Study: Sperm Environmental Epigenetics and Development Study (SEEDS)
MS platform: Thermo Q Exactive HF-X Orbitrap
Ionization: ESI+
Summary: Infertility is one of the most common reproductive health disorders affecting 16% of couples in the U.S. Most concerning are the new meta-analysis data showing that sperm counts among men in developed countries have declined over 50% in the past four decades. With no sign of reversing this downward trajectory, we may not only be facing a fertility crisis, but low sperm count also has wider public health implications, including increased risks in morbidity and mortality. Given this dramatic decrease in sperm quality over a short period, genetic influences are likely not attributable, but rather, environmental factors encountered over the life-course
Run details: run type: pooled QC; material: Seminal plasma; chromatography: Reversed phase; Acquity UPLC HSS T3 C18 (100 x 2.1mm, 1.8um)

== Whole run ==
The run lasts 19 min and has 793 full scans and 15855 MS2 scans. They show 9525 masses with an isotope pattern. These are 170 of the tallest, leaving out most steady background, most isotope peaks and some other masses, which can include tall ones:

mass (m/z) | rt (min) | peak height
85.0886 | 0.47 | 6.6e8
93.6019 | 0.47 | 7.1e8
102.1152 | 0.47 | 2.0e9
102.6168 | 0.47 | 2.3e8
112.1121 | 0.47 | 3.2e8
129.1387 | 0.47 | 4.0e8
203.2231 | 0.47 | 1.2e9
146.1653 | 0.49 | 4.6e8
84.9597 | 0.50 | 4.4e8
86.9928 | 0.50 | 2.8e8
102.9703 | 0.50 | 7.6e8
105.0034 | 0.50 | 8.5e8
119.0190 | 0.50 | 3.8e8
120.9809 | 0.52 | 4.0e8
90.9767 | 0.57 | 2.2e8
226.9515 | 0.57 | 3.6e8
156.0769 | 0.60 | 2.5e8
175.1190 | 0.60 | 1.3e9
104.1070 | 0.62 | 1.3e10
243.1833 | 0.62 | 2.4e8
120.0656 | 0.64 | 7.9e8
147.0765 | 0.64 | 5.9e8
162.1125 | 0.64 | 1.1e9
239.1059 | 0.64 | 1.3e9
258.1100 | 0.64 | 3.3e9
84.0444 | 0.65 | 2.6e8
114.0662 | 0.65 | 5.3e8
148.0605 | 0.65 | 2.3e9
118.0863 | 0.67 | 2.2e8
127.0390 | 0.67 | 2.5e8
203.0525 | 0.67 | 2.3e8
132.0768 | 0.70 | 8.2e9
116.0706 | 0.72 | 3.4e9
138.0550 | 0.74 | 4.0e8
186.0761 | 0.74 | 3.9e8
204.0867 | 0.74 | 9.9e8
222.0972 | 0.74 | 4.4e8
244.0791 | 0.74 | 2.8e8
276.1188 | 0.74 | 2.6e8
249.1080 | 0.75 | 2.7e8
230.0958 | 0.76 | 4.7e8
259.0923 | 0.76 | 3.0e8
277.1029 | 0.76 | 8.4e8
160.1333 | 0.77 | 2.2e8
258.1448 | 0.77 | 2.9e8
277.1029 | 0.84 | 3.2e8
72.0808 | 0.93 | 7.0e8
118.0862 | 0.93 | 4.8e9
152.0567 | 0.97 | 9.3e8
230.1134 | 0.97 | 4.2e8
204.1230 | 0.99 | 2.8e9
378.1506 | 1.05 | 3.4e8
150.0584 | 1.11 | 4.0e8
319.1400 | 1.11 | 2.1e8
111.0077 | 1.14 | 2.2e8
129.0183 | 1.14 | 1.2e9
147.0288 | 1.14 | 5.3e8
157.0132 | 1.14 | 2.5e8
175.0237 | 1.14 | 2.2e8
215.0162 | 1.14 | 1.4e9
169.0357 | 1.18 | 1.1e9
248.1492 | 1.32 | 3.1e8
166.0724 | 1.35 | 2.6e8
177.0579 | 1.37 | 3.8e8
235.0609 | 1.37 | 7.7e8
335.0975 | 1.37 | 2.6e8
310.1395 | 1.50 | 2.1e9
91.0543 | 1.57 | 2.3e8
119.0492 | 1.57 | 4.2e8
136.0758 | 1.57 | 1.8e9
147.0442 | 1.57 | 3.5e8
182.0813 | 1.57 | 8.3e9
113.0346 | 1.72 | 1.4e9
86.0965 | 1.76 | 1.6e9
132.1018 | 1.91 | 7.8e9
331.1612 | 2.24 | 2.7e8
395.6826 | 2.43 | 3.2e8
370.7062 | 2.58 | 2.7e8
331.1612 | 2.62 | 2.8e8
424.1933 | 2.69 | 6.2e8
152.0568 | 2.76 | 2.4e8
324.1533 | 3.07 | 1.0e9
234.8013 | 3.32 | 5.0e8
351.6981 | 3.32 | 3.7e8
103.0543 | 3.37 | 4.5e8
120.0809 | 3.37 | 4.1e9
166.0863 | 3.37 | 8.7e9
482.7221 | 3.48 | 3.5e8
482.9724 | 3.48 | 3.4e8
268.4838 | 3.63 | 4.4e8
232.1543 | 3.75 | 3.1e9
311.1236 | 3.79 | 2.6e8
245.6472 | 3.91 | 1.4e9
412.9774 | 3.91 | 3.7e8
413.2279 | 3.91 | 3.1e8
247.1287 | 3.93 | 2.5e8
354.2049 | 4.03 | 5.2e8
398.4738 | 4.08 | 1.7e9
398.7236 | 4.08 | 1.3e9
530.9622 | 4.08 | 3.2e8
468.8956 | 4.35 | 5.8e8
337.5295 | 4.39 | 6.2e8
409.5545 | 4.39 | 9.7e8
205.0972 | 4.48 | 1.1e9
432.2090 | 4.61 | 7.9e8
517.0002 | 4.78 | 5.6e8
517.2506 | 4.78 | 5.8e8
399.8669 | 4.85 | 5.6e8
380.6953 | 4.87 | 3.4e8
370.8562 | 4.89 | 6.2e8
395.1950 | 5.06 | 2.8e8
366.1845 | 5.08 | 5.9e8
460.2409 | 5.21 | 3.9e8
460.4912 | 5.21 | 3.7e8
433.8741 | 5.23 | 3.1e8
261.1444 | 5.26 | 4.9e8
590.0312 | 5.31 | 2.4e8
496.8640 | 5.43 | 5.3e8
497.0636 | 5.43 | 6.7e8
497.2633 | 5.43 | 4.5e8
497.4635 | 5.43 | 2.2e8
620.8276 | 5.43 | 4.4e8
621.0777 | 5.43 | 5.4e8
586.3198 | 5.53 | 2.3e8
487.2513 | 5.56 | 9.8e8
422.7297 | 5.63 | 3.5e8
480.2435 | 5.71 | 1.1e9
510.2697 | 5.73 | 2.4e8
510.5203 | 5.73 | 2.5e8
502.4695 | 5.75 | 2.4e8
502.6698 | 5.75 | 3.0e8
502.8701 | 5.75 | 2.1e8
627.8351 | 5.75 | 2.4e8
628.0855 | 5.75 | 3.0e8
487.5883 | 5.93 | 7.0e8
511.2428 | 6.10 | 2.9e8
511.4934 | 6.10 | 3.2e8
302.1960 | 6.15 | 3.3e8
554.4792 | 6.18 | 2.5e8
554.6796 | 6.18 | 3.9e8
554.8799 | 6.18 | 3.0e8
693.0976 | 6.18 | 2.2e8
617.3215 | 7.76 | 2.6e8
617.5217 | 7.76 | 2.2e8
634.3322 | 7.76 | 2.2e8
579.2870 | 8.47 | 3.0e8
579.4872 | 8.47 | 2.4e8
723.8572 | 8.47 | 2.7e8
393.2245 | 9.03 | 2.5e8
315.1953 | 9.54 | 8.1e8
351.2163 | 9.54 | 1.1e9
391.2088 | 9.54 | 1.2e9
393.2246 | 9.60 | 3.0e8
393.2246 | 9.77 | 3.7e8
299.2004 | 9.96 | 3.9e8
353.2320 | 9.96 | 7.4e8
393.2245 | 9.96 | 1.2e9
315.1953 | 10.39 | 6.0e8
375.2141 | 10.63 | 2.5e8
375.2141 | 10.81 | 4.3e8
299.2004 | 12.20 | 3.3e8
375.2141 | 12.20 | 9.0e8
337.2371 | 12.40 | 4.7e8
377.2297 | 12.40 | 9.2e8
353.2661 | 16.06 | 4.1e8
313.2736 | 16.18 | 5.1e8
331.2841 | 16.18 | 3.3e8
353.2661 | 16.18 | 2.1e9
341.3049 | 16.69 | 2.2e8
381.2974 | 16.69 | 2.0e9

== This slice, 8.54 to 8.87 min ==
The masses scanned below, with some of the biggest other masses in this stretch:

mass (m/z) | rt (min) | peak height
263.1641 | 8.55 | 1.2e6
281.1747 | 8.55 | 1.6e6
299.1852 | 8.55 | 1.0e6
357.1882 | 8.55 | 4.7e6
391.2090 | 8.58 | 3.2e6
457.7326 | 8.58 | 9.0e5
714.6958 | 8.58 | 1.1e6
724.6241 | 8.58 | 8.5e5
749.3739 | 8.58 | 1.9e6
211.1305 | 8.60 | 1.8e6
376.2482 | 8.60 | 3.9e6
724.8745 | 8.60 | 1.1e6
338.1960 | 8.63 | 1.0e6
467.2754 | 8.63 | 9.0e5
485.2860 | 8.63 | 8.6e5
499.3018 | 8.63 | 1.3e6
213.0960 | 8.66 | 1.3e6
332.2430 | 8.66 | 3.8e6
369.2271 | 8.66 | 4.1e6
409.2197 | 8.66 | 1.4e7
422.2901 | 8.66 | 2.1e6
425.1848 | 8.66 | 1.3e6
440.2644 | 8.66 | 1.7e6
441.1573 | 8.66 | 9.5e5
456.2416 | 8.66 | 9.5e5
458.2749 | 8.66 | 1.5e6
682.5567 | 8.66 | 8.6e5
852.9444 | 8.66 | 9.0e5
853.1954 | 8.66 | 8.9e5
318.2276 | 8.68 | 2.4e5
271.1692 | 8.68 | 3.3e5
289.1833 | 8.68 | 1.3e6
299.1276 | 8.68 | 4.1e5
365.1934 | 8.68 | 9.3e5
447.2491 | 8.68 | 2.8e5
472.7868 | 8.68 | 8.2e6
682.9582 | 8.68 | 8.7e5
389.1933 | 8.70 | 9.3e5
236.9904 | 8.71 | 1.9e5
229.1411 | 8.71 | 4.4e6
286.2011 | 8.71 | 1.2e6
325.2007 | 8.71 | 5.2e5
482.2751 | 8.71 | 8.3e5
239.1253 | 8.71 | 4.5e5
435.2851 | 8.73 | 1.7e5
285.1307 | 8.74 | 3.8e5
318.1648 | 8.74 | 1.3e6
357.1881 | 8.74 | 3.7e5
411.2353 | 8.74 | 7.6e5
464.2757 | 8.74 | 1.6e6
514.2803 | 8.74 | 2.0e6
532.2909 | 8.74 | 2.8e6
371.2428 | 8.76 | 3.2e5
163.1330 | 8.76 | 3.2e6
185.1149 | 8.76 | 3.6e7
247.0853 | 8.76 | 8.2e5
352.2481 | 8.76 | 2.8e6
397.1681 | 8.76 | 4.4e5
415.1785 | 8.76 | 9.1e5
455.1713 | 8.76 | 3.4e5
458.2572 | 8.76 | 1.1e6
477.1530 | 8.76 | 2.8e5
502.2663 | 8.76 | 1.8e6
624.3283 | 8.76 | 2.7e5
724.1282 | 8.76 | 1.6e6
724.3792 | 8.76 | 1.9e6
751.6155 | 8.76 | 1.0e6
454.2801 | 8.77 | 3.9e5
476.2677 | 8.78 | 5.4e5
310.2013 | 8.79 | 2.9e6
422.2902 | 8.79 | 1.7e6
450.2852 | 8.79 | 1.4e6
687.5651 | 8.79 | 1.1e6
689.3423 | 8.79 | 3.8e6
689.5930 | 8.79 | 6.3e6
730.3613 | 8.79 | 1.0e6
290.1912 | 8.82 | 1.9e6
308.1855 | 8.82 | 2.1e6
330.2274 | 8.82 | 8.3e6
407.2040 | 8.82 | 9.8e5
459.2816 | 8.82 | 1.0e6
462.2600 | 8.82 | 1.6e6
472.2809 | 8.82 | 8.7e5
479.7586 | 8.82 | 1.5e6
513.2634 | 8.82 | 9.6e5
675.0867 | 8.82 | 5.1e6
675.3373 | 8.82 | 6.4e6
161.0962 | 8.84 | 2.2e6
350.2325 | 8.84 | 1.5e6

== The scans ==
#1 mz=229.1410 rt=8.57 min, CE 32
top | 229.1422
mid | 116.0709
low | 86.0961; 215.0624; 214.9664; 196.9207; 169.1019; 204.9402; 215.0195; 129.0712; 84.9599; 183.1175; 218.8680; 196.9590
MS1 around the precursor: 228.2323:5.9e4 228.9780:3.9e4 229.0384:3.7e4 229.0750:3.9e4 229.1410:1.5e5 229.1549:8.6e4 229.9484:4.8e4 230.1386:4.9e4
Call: Reads as inorganic or metal-containing ion. This scan alone may not settle the call. The spectrum may be mixed.

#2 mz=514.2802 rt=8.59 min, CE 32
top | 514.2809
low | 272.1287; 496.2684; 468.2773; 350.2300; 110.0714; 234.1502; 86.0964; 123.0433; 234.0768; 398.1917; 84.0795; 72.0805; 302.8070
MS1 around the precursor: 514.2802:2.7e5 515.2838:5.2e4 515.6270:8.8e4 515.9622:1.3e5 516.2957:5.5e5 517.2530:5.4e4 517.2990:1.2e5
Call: Composition C29H40NO7+; not identified further. This scan alone may not settle the call.
Peaks: 72.0805 = C4H10N+; 86.0964 = C5H12N+; 123.0433 = C7H7O2+; 234.0768 = C12H12NO4+; 272.1287 = C16H18NO3+; 496.2684 = C29H38NO6+ (loss of H2O); 514.2809 = C29H40NO7+ precursor

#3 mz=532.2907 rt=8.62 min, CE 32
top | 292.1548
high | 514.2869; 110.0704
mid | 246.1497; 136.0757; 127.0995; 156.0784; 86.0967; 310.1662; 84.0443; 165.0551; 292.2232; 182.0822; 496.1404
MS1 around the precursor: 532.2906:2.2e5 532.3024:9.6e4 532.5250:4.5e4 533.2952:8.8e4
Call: By mass alone: 136.0757 C8H10NO+, 86.0967 C5H12N+, 84.0443 C4H6NO+. Possible markers: 136.0757 (tyrosine immonium), 86.0967 (leucine or isoleucine immonium). No formula scored well. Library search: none.

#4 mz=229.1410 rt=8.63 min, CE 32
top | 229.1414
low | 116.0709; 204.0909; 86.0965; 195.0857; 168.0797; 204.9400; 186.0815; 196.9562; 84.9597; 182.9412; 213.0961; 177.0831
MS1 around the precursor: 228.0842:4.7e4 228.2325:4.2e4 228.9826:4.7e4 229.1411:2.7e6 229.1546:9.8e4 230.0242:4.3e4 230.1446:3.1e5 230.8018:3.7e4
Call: Reads as inorganic or metal-containing ion. This scan alone may not settle the call.

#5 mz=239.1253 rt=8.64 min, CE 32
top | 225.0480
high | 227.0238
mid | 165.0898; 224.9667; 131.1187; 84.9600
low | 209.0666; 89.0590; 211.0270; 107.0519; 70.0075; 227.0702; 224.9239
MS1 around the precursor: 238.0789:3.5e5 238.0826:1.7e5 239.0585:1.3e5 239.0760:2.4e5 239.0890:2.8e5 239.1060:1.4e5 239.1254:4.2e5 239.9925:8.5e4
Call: Reads as siloxane background ion. The spectrum may be mixed.

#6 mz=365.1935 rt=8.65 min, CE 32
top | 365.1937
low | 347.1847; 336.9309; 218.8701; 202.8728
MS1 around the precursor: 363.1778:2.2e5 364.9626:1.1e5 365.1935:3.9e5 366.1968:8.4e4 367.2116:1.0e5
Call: Ion formula probably C18H30NaO6+. This scan alone may not settle the call.

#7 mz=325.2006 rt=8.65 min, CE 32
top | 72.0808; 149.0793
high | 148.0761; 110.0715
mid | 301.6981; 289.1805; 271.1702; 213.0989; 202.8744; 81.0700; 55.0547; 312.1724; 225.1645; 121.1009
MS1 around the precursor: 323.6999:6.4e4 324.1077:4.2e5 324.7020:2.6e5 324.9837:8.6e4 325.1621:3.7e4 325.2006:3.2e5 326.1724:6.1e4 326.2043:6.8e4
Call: Ion formula probably C18H29O5+. This scan alone may not settle the call. Much of the strong signal is not assigned to this ion. The spectrum may be mixed.

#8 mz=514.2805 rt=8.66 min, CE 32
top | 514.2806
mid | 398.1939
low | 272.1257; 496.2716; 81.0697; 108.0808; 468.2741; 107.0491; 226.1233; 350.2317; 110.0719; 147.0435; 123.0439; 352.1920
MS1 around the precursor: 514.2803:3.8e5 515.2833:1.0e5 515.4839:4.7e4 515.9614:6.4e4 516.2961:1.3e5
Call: Ion formula probably C29H40NO7+.
Peaks: 81.0697 = C6H9+; 107.0491 = C7H7O+; 108.0808 = C7H10N+; 123.0439 = C7H7O2+; 147.0435 = C9H7O2+; 226.1233 = C15H16NO+; 272.1257 = C13H20O6+•; 350.2317 = C20H32NO4+; 352.1920 = C22H26NO3+; 468.2741 = C28H38NO5+ (loss of CH2O2); 496.2716 = C29H38NO6+ (loss of H2O); 514.2806 = C29H40NO7+ precursor

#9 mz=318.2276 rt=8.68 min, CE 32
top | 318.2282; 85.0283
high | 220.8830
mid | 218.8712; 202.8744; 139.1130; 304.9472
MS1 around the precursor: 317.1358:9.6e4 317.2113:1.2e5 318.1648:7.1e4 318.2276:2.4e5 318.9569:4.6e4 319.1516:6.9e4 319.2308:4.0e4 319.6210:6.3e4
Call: Ion formula probably C16H32NO5+.

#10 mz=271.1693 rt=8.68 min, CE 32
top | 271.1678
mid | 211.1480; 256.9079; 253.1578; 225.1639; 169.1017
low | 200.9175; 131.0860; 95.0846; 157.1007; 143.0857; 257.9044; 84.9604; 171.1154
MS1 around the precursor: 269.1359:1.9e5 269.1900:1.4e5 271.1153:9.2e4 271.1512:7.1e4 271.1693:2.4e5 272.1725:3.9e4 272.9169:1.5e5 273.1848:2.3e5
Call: Mass differences fit H2O to 253.1578, CH2O2 to 225.1639, C2H4O2 to 211.1480. By mass alone: 169.1017 C13H13+, 143.0857 C11H11+, 131.0860 C10H11+. No formula scored well. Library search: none.

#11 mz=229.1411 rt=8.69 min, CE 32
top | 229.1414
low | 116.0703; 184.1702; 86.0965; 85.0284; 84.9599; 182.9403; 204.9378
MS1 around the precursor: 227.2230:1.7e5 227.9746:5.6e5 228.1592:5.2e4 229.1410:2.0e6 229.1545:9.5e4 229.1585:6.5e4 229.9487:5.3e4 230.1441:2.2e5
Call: Reads as inorganic or metal-containing ion. This scan alone may not settle the call.

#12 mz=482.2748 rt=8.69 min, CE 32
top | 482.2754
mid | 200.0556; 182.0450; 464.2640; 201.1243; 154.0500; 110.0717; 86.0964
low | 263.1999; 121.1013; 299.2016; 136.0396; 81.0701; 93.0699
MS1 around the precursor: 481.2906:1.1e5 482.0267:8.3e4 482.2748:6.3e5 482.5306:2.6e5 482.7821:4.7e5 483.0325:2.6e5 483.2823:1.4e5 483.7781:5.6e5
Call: Ion formula probably C25H40NO8+. The spectrum may be mixed.
Peaks: 81.0701 = C6H9+; 86.0964 = C5H12N+; 93.0699 = C7H9+; 121.1013 = C9H13+; 136.0396 = C7H6NO2+; 154.0500 = C7H8NO3+; 182.0450 = C8H8NO4+; 200.0556 = C8H10NO5+; 263.1999 = C17H27O2+; 299.2016 = C20H27O2+; 464.2640 = C25H38NO7+ (loss of H2O); 482.2754 = C25H40NO8+ precursor

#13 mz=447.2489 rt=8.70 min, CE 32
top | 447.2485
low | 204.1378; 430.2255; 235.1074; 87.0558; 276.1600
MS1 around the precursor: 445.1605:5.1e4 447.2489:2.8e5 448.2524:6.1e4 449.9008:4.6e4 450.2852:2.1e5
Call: Ion formula probably C24H35N2O6+.
Peaks: 87.0558 = C3H7N2O+; 204.1378 = C13H18NO+; 235.1074 = C12H15N2O3+; 276.1600 = C16H22NO3+; 447.2485 = C24H35N2O6+ precursor

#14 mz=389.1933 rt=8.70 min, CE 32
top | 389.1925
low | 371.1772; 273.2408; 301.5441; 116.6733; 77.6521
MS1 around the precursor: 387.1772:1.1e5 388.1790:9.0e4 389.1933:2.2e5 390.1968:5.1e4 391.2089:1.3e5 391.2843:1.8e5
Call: Ion formula probably C20H30NaO6+. This scan alone may not settle the call.

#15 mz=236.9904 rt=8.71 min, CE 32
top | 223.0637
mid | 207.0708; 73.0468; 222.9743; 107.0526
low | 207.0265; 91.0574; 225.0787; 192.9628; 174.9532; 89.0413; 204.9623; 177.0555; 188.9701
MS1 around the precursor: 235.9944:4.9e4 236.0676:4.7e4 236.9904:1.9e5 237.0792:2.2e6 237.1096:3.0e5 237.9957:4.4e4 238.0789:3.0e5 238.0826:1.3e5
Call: Reads as siloxane background ion. The spectrum may be mixed.

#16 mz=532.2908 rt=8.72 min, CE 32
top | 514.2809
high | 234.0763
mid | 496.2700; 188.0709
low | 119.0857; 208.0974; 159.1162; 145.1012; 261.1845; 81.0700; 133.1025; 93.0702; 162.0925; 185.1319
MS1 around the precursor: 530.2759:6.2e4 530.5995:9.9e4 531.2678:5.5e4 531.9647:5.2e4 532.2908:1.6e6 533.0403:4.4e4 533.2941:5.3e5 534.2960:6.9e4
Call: Ion formula probably C29H42NO8+.
Peaks: 81.0700 = C6H9+; 93.0702 = C7H9+; 119.0857 = C9H11+; 145.1012 = C11H13+; 159.1162 = C12H15+; 185.1319 = C14H17+; 188.0709 = C11H10NO2+; 208.0974 = C11H14NO3+; 234.0763 = C12H12NO4+; 261.1845 = C17H25O2+; 496.2700 = C29H38NO6+ (loss of 2 H2O); 514.2809 = C29H40NO7+ (loss of H2O)

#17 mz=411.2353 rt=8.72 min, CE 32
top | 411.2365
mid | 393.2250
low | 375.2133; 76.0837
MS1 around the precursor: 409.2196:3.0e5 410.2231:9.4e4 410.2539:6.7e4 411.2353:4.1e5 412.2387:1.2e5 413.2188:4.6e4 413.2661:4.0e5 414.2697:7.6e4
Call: Ion formula probably C20H36NaO7+. This scan alone may not settle the call.
Peaks: 393.2250 = C20H34NaO6+ (loss of H2O); 411.2365 = C20H36NaO7+ precursor

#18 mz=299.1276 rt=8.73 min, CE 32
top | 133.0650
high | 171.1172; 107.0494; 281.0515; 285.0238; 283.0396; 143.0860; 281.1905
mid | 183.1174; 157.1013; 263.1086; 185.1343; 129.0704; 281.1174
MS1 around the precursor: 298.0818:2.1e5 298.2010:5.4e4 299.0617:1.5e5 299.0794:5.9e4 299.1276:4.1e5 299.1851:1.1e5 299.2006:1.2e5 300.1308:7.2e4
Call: Likely Enterolactone, O=C1OCC(Cc2cccc(O)c2)C1Cc1cccc(O)c1 or a close isomer (C18H18O4, [M+H]+). The spectrum may be mixed.
Peaks: 107.0494 = C7H7O+; 129.0704 = C10H9+; 133.0650 = C9H9O+; 143.0860 = C11H11+; 157.1013 = C12H13+; 171.1172 = C13H15+; 183.1174 = C14H15+; 281.1174 = C18H17O3+ (loss of H2O)
Ranked candidates for C18H18O4 [M+H]+: 26% Enterolactone, O=C1OCC(Cc2cccc(O)c2)C1Cc1cccc(O)c1; 74% none of these

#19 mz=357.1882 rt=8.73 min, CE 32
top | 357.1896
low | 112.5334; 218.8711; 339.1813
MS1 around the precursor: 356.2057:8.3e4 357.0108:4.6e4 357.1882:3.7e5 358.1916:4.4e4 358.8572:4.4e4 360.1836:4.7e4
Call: Ion formula probably C16H30NaO7+. This ion alone may not settle the call.

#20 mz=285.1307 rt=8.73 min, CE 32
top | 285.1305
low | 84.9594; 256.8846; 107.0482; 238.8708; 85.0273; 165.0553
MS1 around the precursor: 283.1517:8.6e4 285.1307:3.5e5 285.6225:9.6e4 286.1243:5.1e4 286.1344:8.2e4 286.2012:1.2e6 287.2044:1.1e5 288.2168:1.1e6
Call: Composition C12H22NaO6+; not identified further. This ion alone may not settle the call.

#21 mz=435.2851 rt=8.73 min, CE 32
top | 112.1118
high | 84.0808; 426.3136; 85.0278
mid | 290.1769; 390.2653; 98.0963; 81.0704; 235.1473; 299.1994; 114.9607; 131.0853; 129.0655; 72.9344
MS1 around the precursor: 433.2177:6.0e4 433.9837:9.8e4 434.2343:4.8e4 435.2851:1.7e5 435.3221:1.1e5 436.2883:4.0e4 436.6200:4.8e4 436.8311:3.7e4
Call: By mass alone: 131.0853 C10H11+, 129.0655 C5H9N2O2+, 112.1118 C7H14N+, 98.0963 C6H12N+, 84.0808 C5H10N+, 81.0704 C6H9+. Possible markers: 84.0808 (lysine or pipecolate immonium). No formula scored well. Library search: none.

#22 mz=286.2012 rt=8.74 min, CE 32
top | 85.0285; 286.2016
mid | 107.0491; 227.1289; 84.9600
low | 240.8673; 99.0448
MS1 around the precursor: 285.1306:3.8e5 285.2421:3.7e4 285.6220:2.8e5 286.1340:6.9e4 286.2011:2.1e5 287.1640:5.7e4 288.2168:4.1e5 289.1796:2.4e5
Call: Composition C15H28NO4+; not identified further.
Peaks: 85.0285 = C4H5O2+; 99.0448 = C5H7O2+; 107.0491 = C7H7O+; 227.1289 = C12H19O4+ (loss of C3H9N); 286.2016 = C15H28NO4+ precursor

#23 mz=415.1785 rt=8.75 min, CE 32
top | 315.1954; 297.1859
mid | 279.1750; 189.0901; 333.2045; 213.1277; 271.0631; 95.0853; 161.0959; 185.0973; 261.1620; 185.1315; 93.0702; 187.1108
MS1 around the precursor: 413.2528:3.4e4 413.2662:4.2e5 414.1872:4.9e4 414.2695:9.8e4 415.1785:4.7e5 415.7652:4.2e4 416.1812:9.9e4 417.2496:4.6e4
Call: Likely formula C20H30O7S ([M+H]+, ion C20H31O7S+). This ion alone may not settle the call.
Peaks: 93.0702 = C7H9+; 95.0853 = C7H11+; 161.0959 = C11H13O+; 213.1277 = C15H17O+; 271.0631 = C12H15O5S+; 315.1954 = C20H27O3+

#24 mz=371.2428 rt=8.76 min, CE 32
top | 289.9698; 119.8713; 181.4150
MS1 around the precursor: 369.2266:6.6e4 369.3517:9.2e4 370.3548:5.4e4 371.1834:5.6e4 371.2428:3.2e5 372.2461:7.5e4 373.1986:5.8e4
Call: Composition C20H35O6+; not identified further. This scan alone may not settle the call.

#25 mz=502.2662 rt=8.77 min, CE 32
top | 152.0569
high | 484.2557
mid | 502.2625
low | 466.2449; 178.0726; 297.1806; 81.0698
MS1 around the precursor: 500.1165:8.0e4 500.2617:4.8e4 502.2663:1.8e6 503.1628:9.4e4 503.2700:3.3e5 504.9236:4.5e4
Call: Likely formula C25H35N5O6 ([M+H]+, ion C25H36N5O6+).
Peaks: 152.0569 = C5H6N5O+; 178.0726 = C7H8N5O+; 466.2449 = C25H32N5O4+ (loss of 2 H2O); 484.2557 = C25H34N5O5+ (loss of H2O); 502.2625 = C25H36N5O6+ precursor
Ranked candidates for C25H35N5O6 [M+H]+: 16% O=C(CCCC=CCC1C(=O)CC(O)C1C=CC(O)CCCCCO)Nc1nc2[nH]cnc2c(=O)[nH]1 (in silico); 84% none of these

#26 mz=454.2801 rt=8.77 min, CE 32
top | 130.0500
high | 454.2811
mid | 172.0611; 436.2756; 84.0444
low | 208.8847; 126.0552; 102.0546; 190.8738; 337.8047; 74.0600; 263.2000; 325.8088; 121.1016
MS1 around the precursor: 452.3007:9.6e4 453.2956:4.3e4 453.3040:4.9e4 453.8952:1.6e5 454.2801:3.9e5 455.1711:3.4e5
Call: Ion formula probably C24H40NO7+. This scan alone may not settle the call.
Peaks: 74.0600 = C3H8NO+; 84.0444 = C4H6NO+; 102.0546 = C4H8NO2+; 121.1016 = C9H13+; 126.0552 = C6H8NO2+; 130.0500 = C5H8NO3+; 172.0611 = C7H10NO4+; 263.2000 = C17H27O2+; 454.2811 = C24H40NO7+ precursor

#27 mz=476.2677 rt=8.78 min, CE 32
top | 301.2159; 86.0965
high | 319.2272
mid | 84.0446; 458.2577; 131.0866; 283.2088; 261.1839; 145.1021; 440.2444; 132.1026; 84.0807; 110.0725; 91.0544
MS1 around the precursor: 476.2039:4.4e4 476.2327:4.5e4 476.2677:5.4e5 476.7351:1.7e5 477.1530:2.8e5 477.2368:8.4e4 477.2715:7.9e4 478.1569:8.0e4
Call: Ion formula probably C23H42NO7S+. This ion alone may not settle the call.
Peaks: 84.0446 = C4H6NO+; 84.0807 = C5H10N+; 86.0965 = C5H12N+; 91.0544 = C7H7+; 131.0866 = C10H11+; 132.1026 = C6H14NO2+; 145.1021 = C11H13+; 283.2088 = C17H31OS+; 301.2159 = C20H29O2+; 319.2272 = C20H31O3+; 458.2577 = C23H40NO6S+ (loss of H2O)

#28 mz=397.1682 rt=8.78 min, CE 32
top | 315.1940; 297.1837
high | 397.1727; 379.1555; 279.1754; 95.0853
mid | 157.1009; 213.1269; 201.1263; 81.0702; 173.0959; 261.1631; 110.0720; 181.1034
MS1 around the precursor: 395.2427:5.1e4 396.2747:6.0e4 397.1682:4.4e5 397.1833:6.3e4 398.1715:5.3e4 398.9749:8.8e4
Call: Comes out with scan 23, and the two masses fit one molecule, C20H30O7S, as [M+H]+ there and [M+H-H2O]+ here. Going by this scan only: By mass alone: 157.1009 C12H13+, 95.0853 C7H11+, 81.0702 C6H9+. No formula scored well. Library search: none.

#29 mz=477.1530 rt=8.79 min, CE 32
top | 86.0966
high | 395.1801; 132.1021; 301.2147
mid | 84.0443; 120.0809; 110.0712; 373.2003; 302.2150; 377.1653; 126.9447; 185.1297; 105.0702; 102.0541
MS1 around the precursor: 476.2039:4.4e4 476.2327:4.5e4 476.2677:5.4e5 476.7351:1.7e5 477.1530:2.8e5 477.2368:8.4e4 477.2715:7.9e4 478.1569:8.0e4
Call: By mass alone: 132.1021 C6H14NO2+, 120.0809 C8H10N+, 110.0712 C5H8N3+, 105.0702 C8H9+, 86.0966 C5H12N+, 84.0443 C4H6NO+. Possible markers: 120.0809 (phenylalanine immonium), 110.0712 (histidine immonium), 86.0966 (leucine or isoleucine immonium). Formula candidates: C18H26N6NaO6S+, score 0.11. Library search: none. The spectrum may be mixed.

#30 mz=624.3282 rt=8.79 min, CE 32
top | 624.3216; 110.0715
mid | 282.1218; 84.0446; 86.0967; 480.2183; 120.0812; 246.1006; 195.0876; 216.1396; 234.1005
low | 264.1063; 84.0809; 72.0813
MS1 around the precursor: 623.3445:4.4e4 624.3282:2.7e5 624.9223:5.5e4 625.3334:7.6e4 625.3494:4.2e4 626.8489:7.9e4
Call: By mass alone: 120.0812 C8H10N+, 110.0715 C5H8N3+, 86.0967 C5H12N+, 84.0809 C5H10N+, 84.0446 C4H6NO+, 72.0813 C4H10N+. Possible markers: 120.0812 (phenylalanine immonium), 110.0715 (histidine immonium), 86.0967 (leucine or isoleucine immonium). Formula candidates: C26H52N5O8P2+, score 0.35. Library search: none.

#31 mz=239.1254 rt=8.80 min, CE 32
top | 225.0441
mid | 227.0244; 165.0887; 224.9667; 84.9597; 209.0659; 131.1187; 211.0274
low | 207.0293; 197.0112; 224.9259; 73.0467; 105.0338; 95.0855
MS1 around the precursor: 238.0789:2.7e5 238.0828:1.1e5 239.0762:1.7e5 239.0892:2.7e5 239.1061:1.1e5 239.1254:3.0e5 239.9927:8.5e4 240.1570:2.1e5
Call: Reads as siloxane background ion. The spectrum may be mixed.

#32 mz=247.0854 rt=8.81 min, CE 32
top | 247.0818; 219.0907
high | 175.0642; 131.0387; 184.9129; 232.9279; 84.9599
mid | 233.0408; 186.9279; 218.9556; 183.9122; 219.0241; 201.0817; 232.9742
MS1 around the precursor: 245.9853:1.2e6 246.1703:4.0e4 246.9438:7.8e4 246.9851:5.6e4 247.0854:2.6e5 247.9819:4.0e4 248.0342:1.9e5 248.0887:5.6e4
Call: Mass differences fit CO to 219.0907. No formula scored well. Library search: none.

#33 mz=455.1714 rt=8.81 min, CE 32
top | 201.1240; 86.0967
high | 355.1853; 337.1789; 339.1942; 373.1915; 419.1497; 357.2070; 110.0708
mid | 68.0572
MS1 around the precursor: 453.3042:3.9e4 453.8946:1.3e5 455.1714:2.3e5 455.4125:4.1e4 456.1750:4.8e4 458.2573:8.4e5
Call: Mass differences fit 2 H2O to 419.1497. By mass alone: 110.0708 C5H8N3+, 86.0967 C5H12N+. Possible markers: 110.0708 (histidine immonium), 86.0967 (leucine or isoleucine immonium). No formula scored well. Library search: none.

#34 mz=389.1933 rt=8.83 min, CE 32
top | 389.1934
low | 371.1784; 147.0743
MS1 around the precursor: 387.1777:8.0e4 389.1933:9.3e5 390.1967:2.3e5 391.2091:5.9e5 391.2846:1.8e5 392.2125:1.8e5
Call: Ion formula probably C20H30NaO6+. This scan alone may not settle the call.

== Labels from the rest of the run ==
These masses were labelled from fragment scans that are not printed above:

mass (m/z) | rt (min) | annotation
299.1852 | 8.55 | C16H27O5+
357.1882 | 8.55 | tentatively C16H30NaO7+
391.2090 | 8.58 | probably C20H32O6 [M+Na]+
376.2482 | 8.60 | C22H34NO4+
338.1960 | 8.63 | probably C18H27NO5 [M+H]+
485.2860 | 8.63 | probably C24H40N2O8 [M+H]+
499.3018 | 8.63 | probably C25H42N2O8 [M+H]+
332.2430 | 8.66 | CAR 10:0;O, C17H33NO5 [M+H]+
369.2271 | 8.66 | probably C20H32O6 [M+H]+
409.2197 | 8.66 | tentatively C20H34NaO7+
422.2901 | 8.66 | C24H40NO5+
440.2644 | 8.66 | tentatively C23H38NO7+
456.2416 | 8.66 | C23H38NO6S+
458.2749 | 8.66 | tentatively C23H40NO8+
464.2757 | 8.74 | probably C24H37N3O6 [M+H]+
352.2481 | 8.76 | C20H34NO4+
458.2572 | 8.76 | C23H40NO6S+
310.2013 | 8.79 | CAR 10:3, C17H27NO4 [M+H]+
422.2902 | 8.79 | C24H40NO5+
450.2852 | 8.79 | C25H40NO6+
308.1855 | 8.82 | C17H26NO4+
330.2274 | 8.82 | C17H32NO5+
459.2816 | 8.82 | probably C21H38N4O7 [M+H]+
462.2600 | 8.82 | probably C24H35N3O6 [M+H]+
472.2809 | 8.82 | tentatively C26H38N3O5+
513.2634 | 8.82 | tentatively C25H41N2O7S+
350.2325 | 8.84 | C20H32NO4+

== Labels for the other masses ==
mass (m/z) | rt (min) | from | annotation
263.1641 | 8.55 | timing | probably [M+H-2H2O]+ of the molecule that gives 299.1852 (C16H26O5)
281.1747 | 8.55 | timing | probably [M+H-H2O]+ of the molecule that gives 299.1852 (C16H26O5)
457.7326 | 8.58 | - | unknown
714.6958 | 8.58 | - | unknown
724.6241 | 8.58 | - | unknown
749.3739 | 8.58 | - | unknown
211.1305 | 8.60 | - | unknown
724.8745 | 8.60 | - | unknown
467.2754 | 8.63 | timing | probably [M+H-H2O]+ of the molecule that gives 485.2860 (C24H40N2O8)
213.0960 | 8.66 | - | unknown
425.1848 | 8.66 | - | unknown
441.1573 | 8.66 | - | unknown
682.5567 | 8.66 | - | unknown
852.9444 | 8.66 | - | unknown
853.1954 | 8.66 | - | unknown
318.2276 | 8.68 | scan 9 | tentatively C16H32NO5+
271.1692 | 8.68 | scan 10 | unknown
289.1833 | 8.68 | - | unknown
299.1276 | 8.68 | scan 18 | likely Enterolactone or an isomer, C18H18O4 [M+H]+ (the spectrum may be mixed)
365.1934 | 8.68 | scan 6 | tentatively C18H30NaO6+
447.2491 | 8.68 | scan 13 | tentatively C24H35N2O6+
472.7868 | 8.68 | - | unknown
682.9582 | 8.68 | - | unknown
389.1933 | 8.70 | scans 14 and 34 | tentatively C20H30NaO6+
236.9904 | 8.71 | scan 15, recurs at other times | probably a siloxane background ion (perhaps background, or a peak's tail)
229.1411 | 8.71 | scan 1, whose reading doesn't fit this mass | unknown
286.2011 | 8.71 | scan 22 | C15H28NO4+
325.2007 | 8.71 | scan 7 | tentatively C18H29O5+ (the spectrum may be mixed)
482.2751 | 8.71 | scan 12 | tentatively C25H40NO8+ (the spectrum may be mixed)
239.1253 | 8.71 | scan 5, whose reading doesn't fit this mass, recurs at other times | unknown (perhaps background, or a peak's tail)
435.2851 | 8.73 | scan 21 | unknown
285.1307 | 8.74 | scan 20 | probably C12H22NaO6+
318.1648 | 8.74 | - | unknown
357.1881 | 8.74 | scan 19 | tentatively C16H30NaO7+
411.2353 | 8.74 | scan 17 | tentatively C20H36NaO7+
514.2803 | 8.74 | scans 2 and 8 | probably C29H40NO7+
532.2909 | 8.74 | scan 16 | tentatively C29H42NO8+
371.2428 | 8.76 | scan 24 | probably C20H35O6+
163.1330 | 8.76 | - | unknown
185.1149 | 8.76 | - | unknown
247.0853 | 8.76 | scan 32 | unknown
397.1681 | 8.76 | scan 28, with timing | probably [M+H-H2O]+ of the molecule that gives 415.1785 (C20H30O7S)
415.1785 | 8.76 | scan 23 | probably C20H30O7S [M+H]+
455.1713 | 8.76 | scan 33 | unknown
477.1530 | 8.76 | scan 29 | unknown
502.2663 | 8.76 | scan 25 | probably C25H35N5O6 [M+H]+
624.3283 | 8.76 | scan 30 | unknown
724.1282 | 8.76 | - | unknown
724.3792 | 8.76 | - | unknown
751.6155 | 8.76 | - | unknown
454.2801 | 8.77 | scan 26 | tentatively C24H40NO7+
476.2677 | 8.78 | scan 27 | tentatively C23H42NO7S+
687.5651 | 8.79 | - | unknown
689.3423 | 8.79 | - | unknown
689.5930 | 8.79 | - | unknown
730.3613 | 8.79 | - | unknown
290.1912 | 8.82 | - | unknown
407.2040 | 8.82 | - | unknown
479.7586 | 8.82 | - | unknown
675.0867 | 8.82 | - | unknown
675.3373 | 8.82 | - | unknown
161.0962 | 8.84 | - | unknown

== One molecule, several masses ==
- At 8.55 min, 3 masses probably come from one molecule, C16H26O5: 299.1852 [M+H]+, 281.1747 [M+H-H2O]+ and 263.1641 [M+H-2H2O]+.
- At 8.63 min, 2 masses probably come from one molecule, C24H40N2O8: 485.2860 [M+H]+ and 467.2754 [M+H-H2O]+.
- At 8.76 min, 2 masses probably come from one molecule, C20H30O7S: 415.1785 [M+H]+ and 397.1681 [M+H-H2O]+.